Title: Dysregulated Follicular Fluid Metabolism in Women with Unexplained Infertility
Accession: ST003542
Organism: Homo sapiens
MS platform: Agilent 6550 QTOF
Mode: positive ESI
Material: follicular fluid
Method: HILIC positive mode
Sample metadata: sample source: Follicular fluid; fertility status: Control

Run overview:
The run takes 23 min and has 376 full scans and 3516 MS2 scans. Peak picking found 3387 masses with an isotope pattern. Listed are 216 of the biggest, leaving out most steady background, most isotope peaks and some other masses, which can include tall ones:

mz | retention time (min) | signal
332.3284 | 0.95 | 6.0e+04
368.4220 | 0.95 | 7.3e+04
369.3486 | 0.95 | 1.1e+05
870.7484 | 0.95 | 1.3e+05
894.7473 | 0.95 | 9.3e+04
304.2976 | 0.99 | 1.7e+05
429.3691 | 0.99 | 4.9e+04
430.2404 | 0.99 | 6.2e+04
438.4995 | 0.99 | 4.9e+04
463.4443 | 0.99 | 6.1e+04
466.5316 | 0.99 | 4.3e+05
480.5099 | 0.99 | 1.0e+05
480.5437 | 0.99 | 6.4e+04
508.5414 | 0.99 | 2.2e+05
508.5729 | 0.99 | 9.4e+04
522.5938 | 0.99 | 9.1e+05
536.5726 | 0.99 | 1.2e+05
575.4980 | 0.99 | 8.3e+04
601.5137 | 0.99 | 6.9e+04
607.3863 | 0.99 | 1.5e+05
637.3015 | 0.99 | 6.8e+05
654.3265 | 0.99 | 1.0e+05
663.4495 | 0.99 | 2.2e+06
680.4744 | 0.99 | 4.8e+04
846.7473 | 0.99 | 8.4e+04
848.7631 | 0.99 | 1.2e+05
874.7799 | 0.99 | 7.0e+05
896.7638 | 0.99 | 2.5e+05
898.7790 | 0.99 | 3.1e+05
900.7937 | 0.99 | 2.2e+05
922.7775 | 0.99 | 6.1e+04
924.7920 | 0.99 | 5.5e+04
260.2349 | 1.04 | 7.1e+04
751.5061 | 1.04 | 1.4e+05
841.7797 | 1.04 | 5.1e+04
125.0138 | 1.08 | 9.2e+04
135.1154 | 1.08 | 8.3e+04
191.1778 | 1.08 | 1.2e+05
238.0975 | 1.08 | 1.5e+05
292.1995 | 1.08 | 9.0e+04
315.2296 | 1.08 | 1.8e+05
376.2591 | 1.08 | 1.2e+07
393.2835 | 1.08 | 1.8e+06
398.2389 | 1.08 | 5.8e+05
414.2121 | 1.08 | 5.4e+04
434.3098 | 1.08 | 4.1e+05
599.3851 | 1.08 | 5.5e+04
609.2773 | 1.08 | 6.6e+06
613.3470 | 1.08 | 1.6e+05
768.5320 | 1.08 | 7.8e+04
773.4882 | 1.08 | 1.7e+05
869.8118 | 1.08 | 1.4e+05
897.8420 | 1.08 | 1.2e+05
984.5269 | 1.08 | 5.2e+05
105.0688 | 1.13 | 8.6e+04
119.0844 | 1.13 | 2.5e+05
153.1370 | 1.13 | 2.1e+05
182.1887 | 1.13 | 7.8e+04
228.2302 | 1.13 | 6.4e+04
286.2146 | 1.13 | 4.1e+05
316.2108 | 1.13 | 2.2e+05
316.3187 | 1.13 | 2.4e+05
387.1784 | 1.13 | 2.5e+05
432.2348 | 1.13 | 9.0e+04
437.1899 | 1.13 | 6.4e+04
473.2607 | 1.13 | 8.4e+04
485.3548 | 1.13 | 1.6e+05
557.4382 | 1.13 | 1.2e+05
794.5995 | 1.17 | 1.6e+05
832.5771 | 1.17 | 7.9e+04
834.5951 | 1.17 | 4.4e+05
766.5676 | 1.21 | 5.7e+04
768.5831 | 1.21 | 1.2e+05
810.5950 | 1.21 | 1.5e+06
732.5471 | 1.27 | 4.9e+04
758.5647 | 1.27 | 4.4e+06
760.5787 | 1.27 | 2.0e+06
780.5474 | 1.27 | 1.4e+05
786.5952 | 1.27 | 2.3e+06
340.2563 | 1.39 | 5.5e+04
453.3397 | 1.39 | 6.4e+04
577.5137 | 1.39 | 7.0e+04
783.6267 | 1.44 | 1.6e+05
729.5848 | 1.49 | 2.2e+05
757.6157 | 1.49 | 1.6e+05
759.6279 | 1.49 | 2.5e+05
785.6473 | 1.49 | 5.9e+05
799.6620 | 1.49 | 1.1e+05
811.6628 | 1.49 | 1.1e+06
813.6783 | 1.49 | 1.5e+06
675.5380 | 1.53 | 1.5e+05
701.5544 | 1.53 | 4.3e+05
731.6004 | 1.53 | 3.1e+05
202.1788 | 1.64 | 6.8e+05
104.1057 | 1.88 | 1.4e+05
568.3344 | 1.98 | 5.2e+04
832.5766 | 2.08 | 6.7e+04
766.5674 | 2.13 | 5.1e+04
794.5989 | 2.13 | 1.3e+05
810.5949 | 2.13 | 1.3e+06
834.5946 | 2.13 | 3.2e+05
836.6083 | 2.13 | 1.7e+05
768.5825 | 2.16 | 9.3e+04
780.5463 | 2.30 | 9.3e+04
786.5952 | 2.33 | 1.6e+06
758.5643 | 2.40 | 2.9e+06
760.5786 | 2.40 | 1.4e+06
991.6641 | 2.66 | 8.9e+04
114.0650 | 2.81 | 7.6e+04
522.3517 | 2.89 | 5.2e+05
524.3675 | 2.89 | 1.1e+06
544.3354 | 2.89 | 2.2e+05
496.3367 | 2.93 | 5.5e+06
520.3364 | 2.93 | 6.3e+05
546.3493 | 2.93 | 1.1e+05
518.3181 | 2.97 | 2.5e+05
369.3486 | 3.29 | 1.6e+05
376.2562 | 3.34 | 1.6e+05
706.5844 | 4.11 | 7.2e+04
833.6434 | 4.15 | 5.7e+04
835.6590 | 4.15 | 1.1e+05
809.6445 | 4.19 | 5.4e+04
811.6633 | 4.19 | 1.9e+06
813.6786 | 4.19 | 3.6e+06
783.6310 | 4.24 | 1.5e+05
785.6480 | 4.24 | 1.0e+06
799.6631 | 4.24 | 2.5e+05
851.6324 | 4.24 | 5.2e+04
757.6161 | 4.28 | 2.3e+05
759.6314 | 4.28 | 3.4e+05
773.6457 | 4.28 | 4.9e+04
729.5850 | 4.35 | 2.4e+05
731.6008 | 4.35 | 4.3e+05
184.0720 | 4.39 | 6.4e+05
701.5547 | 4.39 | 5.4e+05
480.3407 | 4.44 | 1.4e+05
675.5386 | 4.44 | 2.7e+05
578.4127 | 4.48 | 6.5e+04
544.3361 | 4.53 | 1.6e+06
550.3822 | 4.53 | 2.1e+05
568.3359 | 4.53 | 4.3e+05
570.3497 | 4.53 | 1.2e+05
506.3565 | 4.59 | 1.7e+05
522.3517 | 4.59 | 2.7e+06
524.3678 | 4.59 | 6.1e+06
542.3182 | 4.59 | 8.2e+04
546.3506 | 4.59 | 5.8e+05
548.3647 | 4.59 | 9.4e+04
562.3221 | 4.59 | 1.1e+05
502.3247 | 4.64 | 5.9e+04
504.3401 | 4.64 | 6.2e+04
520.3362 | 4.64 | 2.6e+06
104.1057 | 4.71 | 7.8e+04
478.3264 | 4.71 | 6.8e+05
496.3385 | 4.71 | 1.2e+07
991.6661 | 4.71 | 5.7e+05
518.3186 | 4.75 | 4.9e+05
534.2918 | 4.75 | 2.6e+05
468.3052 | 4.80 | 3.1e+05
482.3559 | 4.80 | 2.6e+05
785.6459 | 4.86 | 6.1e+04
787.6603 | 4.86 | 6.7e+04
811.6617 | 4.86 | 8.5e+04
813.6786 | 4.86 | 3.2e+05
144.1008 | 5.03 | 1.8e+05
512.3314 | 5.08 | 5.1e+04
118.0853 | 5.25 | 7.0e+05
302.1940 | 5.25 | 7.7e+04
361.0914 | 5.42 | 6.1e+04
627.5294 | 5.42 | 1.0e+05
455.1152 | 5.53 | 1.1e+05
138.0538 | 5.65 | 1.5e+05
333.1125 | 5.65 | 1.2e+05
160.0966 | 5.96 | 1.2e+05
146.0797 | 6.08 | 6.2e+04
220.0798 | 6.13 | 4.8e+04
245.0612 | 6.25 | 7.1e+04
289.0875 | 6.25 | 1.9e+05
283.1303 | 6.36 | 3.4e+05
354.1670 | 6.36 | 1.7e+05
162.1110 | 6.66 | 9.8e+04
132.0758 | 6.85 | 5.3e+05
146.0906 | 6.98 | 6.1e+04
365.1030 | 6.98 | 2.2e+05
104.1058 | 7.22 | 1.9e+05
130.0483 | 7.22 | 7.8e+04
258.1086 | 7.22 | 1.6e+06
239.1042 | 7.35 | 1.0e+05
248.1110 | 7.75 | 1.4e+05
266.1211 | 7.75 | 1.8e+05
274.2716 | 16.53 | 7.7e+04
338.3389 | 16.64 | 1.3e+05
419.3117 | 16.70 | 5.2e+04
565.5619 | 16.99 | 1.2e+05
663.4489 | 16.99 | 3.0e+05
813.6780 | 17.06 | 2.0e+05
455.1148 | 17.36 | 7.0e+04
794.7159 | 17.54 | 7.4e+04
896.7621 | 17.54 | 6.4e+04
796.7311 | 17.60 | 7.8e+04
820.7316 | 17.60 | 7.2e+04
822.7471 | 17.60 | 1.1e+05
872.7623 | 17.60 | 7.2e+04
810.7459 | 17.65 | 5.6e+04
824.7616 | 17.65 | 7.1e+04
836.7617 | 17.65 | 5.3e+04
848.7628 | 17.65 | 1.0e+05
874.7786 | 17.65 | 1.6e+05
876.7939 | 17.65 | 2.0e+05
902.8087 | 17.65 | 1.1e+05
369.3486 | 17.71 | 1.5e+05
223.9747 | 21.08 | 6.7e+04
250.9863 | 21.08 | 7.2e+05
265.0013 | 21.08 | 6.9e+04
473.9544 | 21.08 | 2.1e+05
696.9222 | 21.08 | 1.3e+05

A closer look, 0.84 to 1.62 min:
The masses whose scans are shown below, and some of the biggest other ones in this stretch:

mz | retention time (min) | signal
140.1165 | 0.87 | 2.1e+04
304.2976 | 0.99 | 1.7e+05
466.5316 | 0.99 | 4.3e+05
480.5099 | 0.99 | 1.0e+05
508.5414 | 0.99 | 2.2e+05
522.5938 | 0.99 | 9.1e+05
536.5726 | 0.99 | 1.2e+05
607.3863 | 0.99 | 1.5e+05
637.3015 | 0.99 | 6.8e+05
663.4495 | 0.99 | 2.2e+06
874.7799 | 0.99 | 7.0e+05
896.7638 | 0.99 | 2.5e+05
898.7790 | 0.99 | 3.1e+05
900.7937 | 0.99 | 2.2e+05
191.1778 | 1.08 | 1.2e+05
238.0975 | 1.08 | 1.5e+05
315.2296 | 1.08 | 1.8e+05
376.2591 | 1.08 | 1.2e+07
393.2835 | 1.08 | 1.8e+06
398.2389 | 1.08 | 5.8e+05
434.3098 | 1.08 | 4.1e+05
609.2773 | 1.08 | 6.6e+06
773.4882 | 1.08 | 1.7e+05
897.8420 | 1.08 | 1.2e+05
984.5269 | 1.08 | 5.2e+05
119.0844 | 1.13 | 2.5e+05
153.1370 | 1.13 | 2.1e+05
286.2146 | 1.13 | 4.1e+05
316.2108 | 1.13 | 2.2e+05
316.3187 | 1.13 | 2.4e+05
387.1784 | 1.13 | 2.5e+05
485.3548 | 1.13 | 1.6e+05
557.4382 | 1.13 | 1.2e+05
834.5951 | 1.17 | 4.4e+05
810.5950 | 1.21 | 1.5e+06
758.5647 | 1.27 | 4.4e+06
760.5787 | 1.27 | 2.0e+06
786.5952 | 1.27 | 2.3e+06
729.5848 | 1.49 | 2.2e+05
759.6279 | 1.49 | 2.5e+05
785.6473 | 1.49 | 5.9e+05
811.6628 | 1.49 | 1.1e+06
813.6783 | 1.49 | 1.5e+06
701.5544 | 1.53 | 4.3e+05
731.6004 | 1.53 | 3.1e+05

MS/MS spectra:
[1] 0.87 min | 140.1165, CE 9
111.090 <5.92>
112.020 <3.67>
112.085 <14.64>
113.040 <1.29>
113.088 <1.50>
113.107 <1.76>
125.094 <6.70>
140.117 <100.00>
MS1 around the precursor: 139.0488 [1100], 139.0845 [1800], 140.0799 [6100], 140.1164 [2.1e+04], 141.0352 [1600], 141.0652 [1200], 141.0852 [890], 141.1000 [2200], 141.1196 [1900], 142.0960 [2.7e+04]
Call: C7H14N3+; most likely C7H13N3 as [M+H]+. No structure assigned. (p = 0.73).
Peak assignments:
  111.090 C6H11N2+ (loss of CH3N)
  112.085 C5H10N3+ (loss of C2H4)
  113.107 C6H13N2+ (loss of HCN)
  140.117 C7H14N3+ (precursor)

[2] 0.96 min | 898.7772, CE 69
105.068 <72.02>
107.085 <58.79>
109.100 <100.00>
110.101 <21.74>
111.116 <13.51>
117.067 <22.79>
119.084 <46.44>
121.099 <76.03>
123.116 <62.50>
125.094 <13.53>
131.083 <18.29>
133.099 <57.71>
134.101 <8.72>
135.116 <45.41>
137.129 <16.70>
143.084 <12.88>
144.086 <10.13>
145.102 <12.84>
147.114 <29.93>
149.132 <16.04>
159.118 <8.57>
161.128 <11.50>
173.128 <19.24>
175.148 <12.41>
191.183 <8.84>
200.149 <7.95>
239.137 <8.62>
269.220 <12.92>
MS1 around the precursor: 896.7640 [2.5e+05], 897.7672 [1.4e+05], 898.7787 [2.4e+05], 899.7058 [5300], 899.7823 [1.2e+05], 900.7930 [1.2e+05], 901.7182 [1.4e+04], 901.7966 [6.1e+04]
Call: C57H104NO6+; most likely C57H100O6 as [M+NH4]+. No structure assigned. (p = 0.95). Class: Glycerolipids.
Peak assignments:
  105.068 C8H9+
  107.085 C8H11+
  109.100 C8H13+
  111.116 C8H15+
  119.084 C9H11+
  121.099 C9H13+
  123.116 C9H15+
  125.094 C8H13O+
  131.083 C10H11+
  135.116 C10H15+
  143.084 C11H11+
  149.132 C11H17+

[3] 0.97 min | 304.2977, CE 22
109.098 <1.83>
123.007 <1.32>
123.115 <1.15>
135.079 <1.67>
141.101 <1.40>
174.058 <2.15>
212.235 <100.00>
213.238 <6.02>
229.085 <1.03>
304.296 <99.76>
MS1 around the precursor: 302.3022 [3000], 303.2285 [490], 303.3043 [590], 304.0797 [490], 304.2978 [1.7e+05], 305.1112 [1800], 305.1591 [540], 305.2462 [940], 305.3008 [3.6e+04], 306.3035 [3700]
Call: The ion is C21H38N+. (p = 0.99). Class: Benzene and substituted derivatives.
Peak assignments:
  212.235 C14H30N+ (loss of C7H8)
  304.296 C21H38N+ (precursor)

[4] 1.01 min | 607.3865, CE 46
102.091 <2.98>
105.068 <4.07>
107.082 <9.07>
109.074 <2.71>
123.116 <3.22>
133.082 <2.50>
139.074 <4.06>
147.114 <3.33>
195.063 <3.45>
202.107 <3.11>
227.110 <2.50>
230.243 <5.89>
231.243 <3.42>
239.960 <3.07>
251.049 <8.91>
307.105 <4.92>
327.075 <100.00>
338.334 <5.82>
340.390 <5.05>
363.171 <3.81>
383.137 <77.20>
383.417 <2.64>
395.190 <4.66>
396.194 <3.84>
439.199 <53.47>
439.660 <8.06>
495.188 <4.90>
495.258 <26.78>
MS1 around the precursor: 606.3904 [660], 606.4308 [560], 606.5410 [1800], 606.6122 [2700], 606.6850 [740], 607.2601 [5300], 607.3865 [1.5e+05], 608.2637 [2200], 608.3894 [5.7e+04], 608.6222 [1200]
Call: Ion formula probably C38H56O4P+. This spectrum alone may not be enough to confirm it. (p = 0.61).
Peak assignments:
  105.068 C8H9+
  327.075 C18H16O4P+
  383.137 C22H24O4P+
  439.199 C26H32O4P+
Ranked candidates for C38H55O4P [M+H]+:
  0.09 CC(C)(C)c1ccc(OP(=O)(Oc2ccc(C(C)(C)C)cc2C(C)(C)C)Oc2ccc(C(C)(C)C)cc2C(C)(C)C)cc1 (in silico)
  0.03 (2-tert-butylphenyl) bis(2,4-ditert-butylphenyl) phosphate, CC(C)(C)c1ccc(OP(=O)(Oc2ccccc2C(C)(C)C)Oc2ccc(C(C)(C)C)cc2C(C)(C)C)c(C(C)(C)C)c1
  0.88 other

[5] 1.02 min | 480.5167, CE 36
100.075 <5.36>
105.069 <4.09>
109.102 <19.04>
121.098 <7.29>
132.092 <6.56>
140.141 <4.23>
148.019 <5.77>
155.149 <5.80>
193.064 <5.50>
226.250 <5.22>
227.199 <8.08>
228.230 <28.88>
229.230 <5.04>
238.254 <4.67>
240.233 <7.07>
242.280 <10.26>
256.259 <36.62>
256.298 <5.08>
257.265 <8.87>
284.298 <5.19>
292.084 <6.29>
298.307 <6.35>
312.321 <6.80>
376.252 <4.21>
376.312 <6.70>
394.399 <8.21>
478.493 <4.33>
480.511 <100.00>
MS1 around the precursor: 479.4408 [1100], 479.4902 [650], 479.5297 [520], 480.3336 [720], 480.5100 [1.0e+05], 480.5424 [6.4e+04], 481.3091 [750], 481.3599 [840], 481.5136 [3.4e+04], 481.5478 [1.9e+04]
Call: Low-mass fragments fit 105.069 C8H9+, 100.075 C5H10NO+. No formula scored well. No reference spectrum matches.

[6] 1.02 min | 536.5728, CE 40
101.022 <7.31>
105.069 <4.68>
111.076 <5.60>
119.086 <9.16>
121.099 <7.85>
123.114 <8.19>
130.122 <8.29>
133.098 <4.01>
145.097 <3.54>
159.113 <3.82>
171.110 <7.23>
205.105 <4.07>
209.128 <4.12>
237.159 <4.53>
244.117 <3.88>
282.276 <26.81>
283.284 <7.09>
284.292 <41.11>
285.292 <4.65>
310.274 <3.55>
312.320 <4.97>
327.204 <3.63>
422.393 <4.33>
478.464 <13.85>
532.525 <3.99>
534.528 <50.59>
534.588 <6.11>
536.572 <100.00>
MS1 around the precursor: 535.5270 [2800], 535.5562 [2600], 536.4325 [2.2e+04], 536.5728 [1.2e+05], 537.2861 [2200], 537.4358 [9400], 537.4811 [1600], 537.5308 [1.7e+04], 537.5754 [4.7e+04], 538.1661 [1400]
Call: Low-mass fragments fit 105.069 C8H9+, 101.022 C4H5O3+. No formula scored well. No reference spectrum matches.

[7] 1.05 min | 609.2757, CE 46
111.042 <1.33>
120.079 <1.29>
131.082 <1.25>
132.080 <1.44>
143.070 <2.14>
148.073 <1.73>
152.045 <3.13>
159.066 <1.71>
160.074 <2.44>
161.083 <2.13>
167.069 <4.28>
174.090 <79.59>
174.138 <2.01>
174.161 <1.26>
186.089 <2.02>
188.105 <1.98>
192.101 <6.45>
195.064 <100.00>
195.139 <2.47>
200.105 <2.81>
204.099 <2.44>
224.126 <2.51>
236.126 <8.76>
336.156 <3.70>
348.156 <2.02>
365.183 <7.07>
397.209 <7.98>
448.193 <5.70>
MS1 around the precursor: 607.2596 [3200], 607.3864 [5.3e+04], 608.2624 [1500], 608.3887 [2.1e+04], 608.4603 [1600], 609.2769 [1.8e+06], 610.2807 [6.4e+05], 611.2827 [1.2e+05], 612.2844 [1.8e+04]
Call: Neutral formula C33H40N2O9 ([M+H]+); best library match Reserpine, SMILES COC(=O)C1C2CC3c4[nH]c5cc(OC)ccc5c4CCN3CC2CC(OC(=O)c2cc(OC)c(OC)c(OC)c2)C1OC. Belongs to Alkaloids and derivatives / Yohimbine alkaloids.
Peak assignments:
  132.080 C9H10N+
  160.074 C10H10NO+
  167.069 C9H11O3+ (piece *c1cc(OC)c(OC)c(OC)c1)
  174.090 C11H12NO+
  186.089 C12H12NO+
  188.105 C12H14NO+
  195.064 C10H11O4+ (piece *C(=O)c1cc(OC)c(OC)c(OC)c1)
  200.105 C13H14NO+
  204.099 C12H14NO2+
  224.126 C12H18NO3+
  236.126 C13H18NO3+
  336.156 C21H22NO3+
  348.156 C22H22NO3+
  365.183 C22H25N2O3+
  397.209 C23H29N2O4+
  448.193 C23H30NO8+

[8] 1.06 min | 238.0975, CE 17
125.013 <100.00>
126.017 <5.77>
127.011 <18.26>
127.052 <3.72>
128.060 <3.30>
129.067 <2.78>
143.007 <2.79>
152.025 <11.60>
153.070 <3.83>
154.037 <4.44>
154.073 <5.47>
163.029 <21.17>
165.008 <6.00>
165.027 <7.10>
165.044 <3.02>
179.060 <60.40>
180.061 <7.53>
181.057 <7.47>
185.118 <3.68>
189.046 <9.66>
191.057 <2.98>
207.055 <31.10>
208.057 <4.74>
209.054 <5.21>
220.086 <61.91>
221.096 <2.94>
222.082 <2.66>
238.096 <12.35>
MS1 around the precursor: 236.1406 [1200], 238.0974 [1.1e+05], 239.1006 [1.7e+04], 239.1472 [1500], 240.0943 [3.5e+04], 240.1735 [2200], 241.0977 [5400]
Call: C13H16ClNO, seen as [M+H]+; assigned to Ketamine, CNC1(c2ccccc2Cl)CCCCC1=O. (p = 0.93). Class: Benzene and substituted derivatives.
Peak assignments:
  125.013 C7H6Cl+ chlorobenzyl
  152.025 C8H7ClN+ (loss of C5H10O)
  163.029 C10H8Cl+ (loss of C3H9NO)
  165.008 C9H6ClO+ (loss of C4H11N)
  179.060 C11H12Cl+ (loss of C2H5NO)
  207.055 C12H12ClO+ (loss of CH5N)
  220.086 C13H15ClN+ (loss of H2O)
  238.096 C13H17ClNO+ (precursor)
Ranked candidates for C13H16ClNO [M+H]+:
  0.93 Ketamine, CNC1(c2ccccc2Cl)CCCCC1=O
  0.07 other

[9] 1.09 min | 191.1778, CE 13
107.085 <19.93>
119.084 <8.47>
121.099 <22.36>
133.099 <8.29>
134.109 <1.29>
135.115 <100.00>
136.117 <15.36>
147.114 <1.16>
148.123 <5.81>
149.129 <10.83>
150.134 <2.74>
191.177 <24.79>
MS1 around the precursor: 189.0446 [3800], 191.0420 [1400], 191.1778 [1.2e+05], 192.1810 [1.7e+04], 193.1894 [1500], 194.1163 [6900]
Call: The ion is C14H23+. (p = 0.99).
Peak assignments:
  107.085 C8H11+ (loss of C6H12)
  119.084 C9H11+ (loss of C5H12)
  121.099 C9H13+ (loss of C5H10)
  135.115 C10H15+ (loss of C4H8)
  191.177 C14H23+ (precursor)

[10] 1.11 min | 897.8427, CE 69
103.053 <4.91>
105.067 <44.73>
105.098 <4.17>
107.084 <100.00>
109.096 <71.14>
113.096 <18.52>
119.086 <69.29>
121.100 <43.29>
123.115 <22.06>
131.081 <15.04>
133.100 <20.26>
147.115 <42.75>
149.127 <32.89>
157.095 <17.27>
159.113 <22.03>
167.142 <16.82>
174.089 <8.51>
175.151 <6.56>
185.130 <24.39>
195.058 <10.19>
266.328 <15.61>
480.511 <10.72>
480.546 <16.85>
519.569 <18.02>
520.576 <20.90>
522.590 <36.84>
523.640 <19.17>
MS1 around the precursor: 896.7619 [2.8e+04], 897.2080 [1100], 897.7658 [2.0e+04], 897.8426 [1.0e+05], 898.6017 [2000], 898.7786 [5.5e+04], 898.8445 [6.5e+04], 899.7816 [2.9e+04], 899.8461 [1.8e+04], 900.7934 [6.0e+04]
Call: Low-mass fragments fit 174.089 C11H12NO+, 149.127 C6H17N2O2+, 123.115 C9H15+, 121.100 C9H13+. No formula scored well. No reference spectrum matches.

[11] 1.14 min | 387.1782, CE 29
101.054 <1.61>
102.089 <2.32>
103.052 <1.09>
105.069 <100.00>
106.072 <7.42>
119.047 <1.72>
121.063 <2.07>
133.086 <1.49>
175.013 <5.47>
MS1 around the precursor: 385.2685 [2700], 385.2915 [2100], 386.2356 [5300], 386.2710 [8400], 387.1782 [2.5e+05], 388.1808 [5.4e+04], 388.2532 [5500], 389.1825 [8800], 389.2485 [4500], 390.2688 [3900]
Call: Tentatively Cc1ccc(C2OC3COC(c4ccc(C)cc4)OC3C(C(O)CO)O2)cc1 (C22H26O6, [M+H]+). (p = 0.50).
Peak assignments:
  105.069 C8H9+
Ranked candidates for C22H26O6 [M+H]+:
  0.50 Cc1ccc(C2OC3COC(c4ccc(C)cc4)OC3C(C(O)CO)O2)cc1
  0.05 Cc1ccc(C2OCC(C3OC(c4ccc(C)cc4)OC3C(O)CO)O2)cc1
  0.04 Cc1ccc(C2OCC(C(O)C(O)C3COC(c4ccc(C)cc4)O3)O2)cc1
  0.41 other

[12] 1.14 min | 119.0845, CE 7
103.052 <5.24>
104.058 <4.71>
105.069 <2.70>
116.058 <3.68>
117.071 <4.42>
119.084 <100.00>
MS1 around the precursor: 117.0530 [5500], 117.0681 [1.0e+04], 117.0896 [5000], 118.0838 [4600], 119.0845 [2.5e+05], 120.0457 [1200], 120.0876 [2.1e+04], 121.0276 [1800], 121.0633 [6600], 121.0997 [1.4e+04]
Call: The ion is C9H11+. A better scan would help confirm this.

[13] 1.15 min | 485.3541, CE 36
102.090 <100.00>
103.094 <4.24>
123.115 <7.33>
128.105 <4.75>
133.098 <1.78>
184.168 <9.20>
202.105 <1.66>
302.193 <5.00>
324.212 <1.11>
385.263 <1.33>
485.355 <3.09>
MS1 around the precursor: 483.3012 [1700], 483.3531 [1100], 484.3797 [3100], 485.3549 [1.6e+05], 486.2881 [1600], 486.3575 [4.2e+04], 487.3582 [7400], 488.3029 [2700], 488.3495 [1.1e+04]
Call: Tentatively CC1(C)CC(OC(=O)CCC(=O)OC2CC(C)(C)N(CCO)C(C)(C)C2)CC(C)(C)N1CCO or a related isomer (C26H48N2O6, [M+H]+). (p = 0.53). Class: Piperidines.
Peak assignments:
  102.090 C5H12NO+
  123.115 C9H15+
  128.105 C7H14NO+
  184.168 C11H22NO+
  302.193 C15H28NO5+
  485.355 C26H49N2O6+ (precursor)
Ranked candidates for C26H48N2O6 [M+H]+:
  0.42 CC1(C)CC(OC(=O)CCC(=O)OC2CC(C)(C)N(CCO)C(C)(C)C2)CC(C)(C)N1CCO
  0.04 CCON1C(C)(C)CC(OC(=O)CCC(=O)OC2CC(C)(C)N(OCC)C(C)(C)C2)CC1(C)C
  0.54 other

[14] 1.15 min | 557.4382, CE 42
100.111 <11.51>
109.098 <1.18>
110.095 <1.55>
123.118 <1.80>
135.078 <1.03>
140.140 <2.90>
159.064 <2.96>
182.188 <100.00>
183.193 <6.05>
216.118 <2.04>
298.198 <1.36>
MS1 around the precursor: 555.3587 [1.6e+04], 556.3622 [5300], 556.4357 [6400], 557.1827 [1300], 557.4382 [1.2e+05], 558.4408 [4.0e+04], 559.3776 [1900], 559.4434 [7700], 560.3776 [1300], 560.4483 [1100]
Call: Low-mass fragments fit 100.111 C6H14N+. Ranked ion formulas (unconfirmed): C33H57N4O3+ 0.11. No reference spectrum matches.

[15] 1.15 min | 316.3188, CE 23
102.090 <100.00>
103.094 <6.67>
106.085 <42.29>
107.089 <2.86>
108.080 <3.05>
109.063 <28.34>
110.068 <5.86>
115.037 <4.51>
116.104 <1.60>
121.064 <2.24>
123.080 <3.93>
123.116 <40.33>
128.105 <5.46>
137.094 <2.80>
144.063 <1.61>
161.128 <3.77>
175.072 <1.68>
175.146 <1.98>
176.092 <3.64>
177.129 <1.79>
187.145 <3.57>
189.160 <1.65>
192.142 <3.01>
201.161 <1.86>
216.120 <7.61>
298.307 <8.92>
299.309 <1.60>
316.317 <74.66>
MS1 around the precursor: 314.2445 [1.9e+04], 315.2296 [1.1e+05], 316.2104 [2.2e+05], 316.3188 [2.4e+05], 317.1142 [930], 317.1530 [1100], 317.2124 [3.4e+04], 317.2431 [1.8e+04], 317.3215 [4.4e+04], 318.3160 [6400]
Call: Ion formula probably C19H42NO2+. (p = 0.53).
Peak assignments:
  102.090 C5H12NO+
  106.085 C4H12NO2+
  123.116 C9H15+
  128.105 C7H14NO+
  298.307 C19H40NO+ (loss of H2O)
  316.317 C19H42NO2+ (precursor)

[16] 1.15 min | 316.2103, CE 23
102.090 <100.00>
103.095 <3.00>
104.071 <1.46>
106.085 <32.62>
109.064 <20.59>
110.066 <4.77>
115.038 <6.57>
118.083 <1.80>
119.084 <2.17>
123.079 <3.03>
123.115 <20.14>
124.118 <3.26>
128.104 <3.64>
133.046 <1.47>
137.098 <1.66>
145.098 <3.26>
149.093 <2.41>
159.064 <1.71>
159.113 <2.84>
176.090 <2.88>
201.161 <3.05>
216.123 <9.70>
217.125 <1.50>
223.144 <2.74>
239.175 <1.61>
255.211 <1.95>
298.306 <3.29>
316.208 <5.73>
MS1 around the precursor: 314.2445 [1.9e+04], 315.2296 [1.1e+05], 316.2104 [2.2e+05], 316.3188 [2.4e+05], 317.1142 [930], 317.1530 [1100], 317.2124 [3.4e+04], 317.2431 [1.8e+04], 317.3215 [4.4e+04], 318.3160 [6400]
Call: Tentatively COC(=O)CCC(=O)OCCN1C(C)(C)CC(O)CC1(C)C (C16H29NO5, [M+H]+). A better scan would help confirm this. (p = 0.61) The spectrum may be mixed.
Peak assignments:
  102.090 C5H12NO+
  106.085 C4H12NO2+
  109.064 C7H9O+
  115.038 C5H7O3+
  123.115 C9H15+
  316.208 C16H30NO5+ (precursor)
Ranked candidates for C16H29NO5 [M+H]+:
  0.61 COC(=O)CCC(=O)OCCN1C(C)(C)CC(O)CC1(C)C
  0.39 other

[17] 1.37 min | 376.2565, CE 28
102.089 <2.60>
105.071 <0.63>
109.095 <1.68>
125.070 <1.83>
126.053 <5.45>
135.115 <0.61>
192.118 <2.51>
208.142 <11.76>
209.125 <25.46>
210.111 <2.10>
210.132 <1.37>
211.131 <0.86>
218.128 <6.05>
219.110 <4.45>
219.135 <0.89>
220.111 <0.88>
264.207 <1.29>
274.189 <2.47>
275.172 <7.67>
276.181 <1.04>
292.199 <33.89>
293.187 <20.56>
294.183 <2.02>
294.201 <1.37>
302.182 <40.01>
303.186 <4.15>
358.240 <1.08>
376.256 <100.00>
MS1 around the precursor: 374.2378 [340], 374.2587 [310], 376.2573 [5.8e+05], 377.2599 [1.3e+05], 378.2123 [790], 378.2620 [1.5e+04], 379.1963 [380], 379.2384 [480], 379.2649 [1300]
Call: The ion is C21H34N3O3+.

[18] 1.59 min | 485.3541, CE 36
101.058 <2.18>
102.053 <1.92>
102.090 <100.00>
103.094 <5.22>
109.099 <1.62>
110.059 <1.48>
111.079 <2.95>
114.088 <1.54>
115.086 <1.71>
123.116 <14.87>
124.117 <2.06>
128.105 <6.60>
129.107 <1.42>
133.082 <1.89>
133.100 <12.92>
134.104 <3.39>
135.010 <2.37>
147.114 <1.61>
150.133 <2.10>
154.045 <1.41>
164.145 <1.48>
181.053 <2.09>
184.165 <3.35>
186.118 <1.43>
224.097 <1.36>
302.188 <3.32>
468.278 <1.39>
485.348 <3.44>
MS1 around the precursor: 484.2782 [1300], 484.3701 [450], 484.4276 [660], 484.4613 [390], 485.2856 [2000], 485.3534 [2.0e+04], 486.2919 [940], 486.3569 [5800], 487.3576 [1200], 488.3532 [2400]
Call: Tentatively CC1(C)CC(OC(=O)CCC(=O)OC2CC(C)(C)N(CCO)C(C)(C)C2)CC(C)(C)N1CCO or a related isomer (C26H48N2O6, [M+H]+). (p = 0.52).
Peak assignments:
  102.090 C5H12NO+
  123.116 C9H15+
  128.105 C7H14NO+
  133.100 C10H13+
Ranked candidates for C26H48N2O6 [M+H]+:
  0.40 CC1(C)CC(OC(=O)CCC(=O)OC2CC(C)(C)N(CCO)C(C)(C)C2)CC(C)(C)N1CCO
  0.04 CCON1C(C)(C)CC(OC(=O)CCC(=O)OC2CC(C)(C)N(OCC)C(C)(C)C2)CC1(C)C
  0.56 other

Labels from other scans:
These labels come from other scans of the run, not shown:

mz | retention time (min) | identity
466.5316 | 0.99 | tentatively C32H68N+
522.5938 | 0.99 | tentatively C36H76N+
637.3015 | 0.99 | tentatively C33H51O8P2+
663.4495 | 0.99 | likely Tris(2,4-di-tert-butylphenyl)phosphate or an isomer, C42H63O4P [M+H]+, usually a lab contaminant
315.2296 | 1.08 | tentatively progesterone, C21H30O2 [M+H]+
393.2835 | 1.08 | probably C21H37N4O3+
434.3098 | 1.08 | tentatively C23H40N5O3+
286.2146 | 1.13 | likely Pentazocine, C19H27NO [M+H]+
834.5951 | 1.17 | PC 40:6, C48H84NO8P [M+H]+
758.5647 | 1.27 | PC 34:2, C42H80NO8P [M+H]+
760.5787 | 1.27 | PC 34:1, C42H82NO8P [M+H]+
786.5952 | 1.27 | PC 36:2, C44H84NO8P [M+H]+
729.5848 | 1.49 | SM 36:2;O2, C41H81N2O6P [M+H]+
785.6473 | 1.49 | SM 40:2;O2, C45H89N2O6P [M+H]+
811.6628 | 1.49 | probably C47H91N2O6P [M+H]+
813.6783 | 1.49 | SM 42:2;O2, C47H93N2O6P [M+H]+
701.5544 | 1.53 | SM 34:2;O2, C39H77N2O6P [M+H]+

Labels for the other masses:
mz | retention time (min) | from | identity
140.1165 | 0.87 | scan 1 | probably C7H13N3 [M+H]+
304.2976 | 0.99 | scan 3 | C21H38N+
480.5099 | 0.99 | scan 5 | unknown
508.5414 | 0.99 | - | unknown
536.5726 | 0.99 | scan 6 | unknown
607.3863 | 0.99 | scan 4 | tentatively C38H56O4P+
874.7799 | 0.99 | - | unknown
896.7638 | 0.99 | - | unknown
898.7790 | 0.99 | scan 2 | probably C57H100O6 [M+NH4]+
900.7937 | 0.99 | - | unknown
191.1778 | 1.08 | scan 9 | C14H23+
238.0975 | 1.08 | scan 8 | Ketamine, C13H16ClNO [M+H]+
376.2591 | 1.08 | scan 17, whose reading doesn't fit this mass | unknown
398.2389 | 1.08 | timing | probably [M+Na]+ of the molecule that gives 393.2835 (C21H33N3O3)
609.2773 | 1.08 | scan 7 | putatively Reserpine, C33H40N2O9 [M+H]+, often an added standard
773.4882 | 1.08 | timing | probably [2M+Na]+ of the molecule that gives 393.2835 (C21H33N3O3)
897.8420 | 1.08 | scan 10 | unknown
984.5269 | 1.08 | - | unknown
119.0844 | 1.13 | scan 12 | probably C9H11+
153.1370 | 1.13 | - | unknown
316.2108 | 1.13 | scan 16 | tentatively COC(=O)CCC(=O)OCCN1C(C)(C)CC(O)CC1(C)C, C16H29NO5 [M+H]+ (the spectrum may be mixed), usually a lab contaminant
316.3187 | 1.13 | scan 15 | tentatively C19H42NO2+
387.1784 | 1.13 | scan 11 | tentatively Cc1ccc(C2OC3COC(c4ccc(C)cc4)OC3C(C(O)CO)O2)cc1, C22H26O6 [M+H]+
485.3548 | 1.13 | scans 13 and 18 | tentatively CC1(C)CC(OC(=O)CCC(=O)OC2CC(C)(C)N(CCO)C(C)(C)C2)CC(C)(C)N1CCO or an isomer, C26H48N2O6 [M+H]+, usually a lab contaminant
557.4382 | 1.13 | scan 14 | unknown
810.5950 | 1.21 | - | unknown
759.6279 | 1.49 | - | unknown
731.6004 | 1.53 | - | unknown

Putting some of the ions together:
- At 1.08 min, 3 masses probably come from one molecule, C21H33N3O3: 393.2835 [M+NH4]+, 398.2389 [M+Na]+ and 773.4882 [2M+Na]+.